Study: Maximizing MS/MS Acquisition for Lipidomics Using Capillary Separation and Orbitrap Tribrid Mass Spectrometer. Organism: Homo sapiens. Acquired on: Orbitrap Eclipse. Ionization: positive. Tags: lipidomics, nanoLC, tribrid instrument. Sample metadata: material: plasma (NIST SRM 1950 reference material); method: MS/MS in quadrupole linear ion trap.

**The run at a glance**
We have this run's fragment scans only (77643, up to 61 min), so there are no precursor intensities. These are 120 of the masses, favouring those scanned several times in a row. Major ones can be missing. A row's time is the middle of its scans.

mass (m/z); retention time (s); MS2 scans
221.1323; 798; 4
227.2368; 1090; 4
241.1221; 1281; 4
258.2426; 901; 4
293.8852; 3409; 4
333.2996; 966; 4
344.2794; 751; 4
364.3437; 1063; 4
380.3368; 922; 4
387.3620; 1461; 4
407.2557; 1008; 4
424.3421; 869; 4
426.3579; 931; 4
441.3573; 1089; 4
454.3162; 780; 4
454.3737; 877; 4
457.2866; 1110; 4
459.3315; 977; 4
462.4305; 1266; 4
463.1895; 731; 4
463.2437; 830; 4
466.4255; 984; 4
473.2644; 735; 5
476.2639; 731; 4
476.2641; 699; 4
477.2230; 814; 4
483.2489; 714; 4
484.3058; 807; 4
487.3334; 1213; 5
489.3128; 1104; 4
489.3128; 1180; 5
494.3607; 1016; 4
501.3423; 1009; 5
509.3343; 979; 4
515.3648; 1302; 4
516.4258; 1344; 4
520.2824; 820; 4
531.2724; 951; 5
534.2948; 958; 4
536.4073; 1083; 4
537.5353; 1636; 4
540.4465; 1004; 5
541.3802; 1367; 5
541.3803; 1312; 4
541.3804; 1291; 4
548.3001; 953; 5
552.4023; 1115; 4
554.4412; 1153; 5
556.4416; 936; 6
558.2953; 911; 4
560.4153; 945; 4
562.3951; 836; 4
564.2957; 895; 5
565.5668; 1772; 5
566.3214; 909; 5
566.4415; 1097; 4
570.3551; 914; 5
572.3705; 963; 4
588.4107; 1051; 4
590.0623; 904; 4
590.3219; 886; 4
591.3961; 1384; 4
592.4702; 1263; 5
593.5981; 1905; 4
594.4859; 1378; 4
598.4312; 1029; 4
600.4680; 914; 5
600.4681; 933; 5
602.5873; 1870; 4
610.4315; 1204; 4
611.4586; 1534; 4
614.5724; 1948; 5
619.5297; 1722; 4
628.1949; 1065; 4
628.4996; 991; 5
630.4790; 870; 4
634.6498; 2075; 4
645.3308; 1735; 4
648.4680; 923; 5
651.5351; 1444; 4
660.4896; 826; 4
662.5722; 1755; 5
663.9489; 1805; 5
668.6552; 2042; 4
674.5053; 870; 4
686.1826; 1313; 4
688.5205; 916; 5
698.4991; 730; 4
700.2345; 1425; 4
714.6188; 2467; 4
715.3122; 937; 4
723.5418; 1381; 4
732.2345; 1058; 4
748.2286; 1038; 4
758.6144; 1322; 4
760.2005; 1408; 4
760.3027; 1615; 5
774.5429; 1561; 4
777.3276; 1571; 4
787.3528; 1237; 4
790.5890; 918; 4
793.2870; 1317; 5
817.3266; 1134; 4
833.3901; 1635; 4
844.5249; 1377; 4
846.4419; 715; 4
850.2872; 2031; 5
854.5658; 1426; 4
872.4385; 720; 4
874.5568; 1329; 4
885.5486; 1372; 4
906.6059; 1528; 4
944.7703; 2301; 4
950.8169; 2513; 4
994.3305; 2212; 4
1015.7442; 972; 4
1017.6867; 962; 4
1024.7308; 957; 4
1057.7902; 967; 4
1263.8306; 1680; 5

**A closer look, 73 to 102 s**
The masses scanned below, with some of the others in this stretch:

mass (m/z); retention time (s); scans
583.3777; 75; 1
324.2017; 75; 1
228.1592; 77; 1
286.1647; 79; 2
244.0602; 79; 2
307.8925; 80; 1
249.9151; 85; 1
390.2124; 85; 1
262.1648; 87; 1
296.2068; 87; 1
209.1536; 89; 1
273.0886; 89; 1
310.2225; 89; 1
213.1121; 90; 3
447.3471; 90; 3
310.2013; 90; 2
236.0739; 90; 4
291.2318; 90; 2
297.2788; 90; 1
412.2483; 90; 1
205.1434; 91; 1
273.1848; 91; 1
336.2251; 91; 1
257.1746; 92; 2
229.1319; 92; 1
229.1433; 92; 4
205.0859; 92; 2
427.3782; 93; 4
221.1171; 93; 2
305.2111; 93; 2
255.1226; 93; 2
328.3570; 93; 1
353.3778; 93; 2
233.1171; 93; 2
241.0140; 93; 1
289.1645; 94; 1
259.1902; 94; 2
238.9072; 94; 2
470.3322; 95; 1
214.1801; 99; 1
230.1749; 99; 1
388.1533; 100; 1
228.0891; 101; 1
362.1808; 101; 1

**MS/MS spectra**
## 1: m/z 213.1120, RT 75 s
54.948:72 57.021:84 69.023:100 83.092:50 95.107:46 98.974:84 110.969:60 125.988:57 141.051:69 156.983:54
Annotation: No annotation.

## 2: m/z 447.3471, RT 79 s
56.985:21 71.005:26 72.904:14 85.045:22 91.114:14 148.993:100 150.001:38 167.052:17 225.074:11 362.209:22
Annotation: Tentative composition C28H47O4+. This scan alone may not settle the call. Much of the strong signal is not assigned to this ion.

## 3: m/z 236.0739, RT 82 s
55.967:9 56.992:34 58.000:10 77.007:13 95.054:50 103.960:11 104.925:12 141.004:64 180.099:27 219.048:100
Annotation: Tentative composition C12H14NO2S+. This scan alone may not settle the call.

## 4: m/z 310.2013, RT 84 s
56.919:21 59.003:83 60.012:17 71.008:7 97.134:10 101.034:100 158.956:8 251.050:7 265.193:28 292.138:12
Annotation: Tentative composition C17H28NO4+. Much of the strong signal is not assigned to this ion.

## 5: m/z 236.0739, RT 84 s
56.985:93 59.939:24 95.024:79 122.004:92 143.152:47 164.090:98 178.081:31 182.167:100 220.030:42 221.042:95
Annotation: Tentative composition C12H14NO2S+. This scan alone may not settle the call. Much of the strong signal is not assigned to this ion.

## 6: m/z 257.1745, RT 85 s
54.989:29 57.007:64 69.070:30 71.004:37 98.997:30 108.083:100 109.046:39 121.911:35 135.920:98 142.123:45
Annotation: No annotation.

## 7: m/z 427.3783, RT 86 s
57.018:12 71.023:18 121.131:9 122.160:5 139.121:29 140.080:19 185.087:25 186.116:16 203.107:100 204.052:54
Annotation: Tentative composition C26H51O4+. Much of the strong signal is not assigned to this ion.

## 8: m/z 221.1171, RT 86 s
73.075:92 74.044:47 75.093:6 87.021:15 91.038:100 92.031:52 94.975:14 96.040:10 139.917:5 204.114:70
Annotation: Tentative composition C13H17O3+. Much of the strong signal is not assigned to this ion.

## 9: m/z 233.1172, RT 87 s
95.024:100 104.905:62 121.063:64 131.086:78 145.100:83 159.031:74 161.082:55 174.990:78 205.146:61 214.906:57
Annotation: Tentative composition C14H17O3+. Another ion of the same compound would help confirm this. Much of the strong signal is not assigned to this ion.

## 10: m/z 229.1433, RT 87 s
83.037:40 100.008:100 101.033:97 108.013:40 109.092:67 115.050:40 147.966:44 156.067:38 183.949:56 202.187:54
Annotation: Tentative composition C12H21O4+. The call may need more than this one scan. Much of the strong signal is not assigned to this ion.

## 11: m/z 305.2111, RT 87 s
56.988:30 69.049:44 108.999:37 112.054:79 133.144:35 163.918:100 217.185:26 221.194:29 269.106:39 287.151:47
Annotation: Tentative composition C19H29O3+. Much of the strong signal is not assigned to this ion.

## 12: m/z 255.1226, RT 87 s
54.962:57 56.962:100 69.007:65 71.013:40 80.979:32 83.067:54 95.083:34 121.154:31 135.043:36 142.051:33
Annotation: Unknown.

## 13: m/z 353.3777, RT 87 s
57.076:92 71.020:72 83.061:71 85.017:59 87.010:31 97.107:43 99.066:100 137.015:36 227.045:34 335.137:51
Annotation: Unassigned.

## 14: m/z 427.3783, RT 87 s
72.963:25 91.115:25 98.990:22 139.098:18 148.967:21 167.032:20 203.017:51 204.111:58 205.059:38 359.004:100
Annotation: Composition C26H51O4+; not identified further. This scan alone may not settle the call. Much of the strong signal is not assigned to this ion.

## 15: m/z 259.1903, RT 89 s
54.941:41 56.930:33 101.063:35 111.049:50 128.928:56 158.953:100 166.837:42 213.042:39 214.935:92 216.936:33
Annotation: Tentative composition C14H27O4+. Much of the strong signal is not assigned to this ion.

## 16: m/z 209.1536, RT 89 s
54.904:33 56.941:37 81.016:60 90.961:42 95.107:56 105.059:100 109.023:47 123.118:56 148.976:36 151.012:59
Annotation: Tentative composition C13H21O2+. Much of the strong signal is not assigned to this ion.

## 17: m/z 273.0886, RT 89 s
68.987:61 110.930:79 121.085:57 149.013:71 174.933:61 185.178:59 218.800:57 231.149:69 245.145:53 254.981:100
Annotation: Unassigned.

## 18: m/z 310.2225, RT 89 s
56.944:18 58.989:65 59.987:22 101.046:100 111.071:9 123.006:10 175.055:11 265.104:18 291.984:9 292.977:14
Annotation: Tentative composition C14H32NO6+. Much of the strong signal is not assigned to this ion.

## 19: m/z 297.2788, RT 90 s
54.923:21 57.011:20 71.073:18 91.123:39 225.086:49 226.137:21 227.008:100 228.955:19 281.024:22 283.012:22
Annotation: Not annotated.

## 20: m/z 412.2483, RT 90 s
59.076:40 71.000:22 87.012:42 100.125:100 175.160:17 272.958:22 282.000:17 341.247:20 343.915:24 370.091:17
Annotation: Tentative composition C25H34NO4+. Much of the strong signal is not assigned to this ion.

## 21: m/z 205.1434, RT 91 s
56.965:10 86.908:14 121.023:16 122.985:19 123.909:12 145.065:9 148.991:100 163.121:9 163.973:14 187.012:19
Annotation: Tentative composition C10H21O4+. Much of the strong signal is not assigned to this ion.

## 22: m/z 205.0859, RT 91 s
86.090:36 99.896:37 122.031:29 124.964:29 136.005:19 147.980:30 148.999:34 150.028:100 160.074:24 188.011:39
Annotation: Tentative composition C12H13O3+. Much of the strong signal is not assigned to this ion.

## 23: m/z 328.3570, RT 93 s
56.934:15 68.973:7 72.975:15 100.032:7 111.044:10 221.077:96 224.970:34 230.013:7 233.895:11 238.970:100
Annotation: Unassigned.

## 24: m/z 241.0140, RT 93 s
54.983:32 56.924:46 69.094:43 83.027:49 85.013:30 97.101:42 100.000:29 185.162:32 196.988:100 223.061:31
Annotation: Unassigned.

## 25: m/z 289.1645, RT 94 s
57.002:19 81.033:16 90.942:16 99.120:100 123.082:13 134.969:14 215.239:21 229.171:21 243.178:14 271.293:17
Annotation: No confident match or formula.

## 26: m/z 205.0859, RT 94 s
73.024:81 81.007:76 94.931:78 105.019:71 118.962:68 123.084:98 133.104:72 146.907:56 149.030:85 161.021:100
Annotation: Tentative composition C12H13O3+. Much of the strong signal is not assigned to this ion.

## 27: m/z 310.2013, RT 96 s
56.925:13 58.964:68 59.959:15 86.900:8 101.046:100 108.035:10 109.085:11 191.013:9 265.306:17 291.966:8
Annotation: Tentative composition C17H28NO4+.

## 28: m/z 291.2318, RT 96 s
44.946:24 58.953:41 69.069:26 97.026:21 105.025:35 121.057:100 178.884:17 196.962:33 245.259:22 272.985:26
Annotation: Tentative composition C19H31O2+. Much of the strong signal is not assigned to this ion.

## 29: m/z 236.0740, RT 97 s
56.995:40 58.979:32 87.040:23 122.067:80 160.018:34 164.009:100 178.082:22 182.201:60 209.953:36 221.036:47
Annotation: Unknown.

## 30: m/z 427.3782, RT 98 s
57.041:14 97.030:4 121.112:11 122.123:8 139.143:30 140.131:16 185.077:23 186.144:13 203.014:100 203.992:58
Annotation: Composition C26H51O4+; not identified further. This scan alone may not settle the call. Much of the strong signal is not assigned to this ion.

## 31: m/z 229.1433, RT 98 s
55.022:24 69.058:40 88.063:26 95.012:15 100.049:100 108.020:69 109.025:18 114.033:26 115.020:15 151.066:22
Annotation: Tentative composition C12H21O4+. Another ion of the same compound would help confirm this. Much of the strong signal is not assigned to this ion.

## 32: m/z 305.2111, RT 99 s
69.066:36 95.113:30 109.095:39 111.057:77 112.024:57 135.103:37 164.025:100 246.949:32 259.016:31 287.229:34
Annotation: Tentative composition C19H29O3+. Much of the strong signal is not assigned to this ion.

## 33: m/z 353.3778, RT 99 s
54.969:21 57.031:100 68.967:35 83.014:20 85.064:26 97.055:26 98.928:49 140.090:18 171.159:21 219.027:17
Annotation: No confident match or formula.

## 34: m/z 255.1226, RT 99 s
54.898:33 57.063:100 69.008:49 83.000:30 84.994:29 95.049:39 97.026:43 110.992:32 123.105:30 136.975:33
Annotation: Not annotated.

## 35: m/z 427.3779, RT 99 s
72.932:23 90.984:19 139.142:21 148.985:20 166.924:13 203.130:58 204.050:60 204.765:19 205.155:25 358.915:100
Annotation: Composition C26H51O4+; not identified further. This scan alone may not settle the call. Much of the strong signal is not assigned to this ion.

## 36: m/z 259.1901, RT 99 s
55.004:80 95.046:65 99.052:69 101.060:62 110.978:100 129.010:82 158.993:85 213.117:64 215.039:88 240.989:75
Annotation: No annotation.

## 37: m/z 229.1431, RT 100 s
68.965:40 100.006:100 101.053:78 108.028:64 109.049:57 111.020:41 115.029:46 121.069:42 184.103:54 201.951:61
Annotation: Tentative composition C12H21O4+. Another ion of the same compound would help confirm this. Much of the strong signal is not assigned to this ion.

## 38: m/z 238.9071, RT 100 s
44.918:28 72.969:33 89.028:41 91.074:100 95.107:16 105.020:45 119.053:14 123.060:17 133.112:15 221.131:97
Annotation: No confident match or formula.

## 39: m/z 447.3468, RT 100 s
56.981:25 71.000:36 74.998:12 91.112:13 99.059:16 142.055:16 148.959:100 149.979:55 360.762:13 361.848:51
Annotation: Tentative composition C28H47O4+. Much of the strong signal is not assigned to this ion.

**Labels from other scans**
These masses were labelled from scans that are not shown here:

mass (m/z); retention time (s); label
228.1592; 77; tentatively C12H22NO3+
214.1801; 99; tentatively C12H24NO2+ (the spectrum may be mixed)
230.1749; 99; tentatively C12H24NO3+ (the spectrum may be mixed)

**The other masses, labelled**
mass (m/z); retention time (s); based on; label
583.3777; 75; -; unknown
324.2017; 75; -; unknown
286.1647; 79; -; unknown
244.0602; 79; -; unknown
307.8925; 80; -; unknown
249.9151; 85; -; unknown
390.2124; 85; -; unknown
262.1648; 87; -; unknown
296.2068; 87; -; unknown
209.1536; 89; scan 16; tentatively C13H21O2+ (the spectrum may be mixed)
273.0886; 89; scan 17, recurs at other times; unknown (perhaps background, or a peak's tail)
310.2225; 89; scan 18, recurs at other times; tentatively C14H32NO6+ (the spectrum may be mixed) (perhaps background, or a peak's tail)
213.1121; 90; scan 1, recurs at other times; unknown (perhaps background, or a peak's tail)
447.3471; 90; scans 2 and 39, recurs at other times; tentatively C28H47O4+ (the spectrum may be mixed) (perhaps background, or a peak's tail)
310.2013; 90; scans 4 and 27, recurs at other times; tentatively C17H28NO4+ (the spectrum may be mixed) (perhaps background, or a peak's tail)
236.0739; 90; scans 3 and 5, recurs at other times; tentatively C12H14NO2S+ (perhaps background, or a peak's tail)
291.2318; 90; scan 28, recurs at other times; tentatively C19H31O2+ (the spectrum may be mixed) (perhaps background, or a peak's tail)
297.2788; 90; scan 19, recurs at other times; unknown (perhaps background, or a peak's tail)
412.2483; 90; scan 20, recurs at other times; tentatively C25H34NO4+ (the spectrum may be mixed) (perhaps background, or a peak's tail)
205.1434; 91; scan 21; tentatively C10H21O4+ (the spectrum may be mixed)
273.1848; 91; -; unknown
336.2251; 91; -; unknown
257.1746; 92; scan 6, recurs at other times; unknown (perhaps background, or a peak's tail)
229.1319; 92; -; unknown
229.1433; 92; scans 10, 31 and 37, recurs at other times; tentatively C12H21O4+ (the spectrum may be mixed) (perhaps background, or a peak's tail)
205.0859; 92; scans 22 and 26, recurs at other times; tentatively C12H13O3+ (the spectrum may be mixed) (perhaps background, or a peak's tail)
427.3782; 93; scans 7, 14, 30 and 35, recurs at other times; tentatively C26H51O4+ (the spectrum may be mixed) (perhaps background, or a peak's tail)
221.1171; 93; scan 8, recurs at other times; tentatively C13H17O3+ (the spectrum may be mixed) (perhaps background, or a peak's tail)
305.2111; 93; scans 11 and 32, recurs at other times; tentatively C19H29O3+ (the spectrum may be mixed) (perhaps background, or a peak's tail)
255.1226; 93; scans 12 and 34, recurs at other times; unknown (perhaps background, or a peak's tail)
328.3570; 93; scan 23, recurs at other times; unknown (perhaps background, or a peak's tail)
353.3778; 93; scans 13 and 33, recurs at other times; unknown (perhaps background, or a peak's tail)
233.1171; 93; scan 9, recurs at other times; tentatively C14H17O3+ (the spectrum may be mixed) (perhaps background, or a peak's tail)
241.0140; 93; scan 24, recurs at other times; unknown (perhaps background, or a peak's tail)
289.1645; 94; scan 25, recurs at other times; unknown (perhaps background, or a peak's tail)
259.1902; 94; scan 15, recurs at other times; tentatively C14H27O4+ (the spectrum may be mixed) (perhaps background, or a peak's tail)
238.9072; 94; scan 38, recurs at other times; unknown (perhaps background, or a peak's tail)
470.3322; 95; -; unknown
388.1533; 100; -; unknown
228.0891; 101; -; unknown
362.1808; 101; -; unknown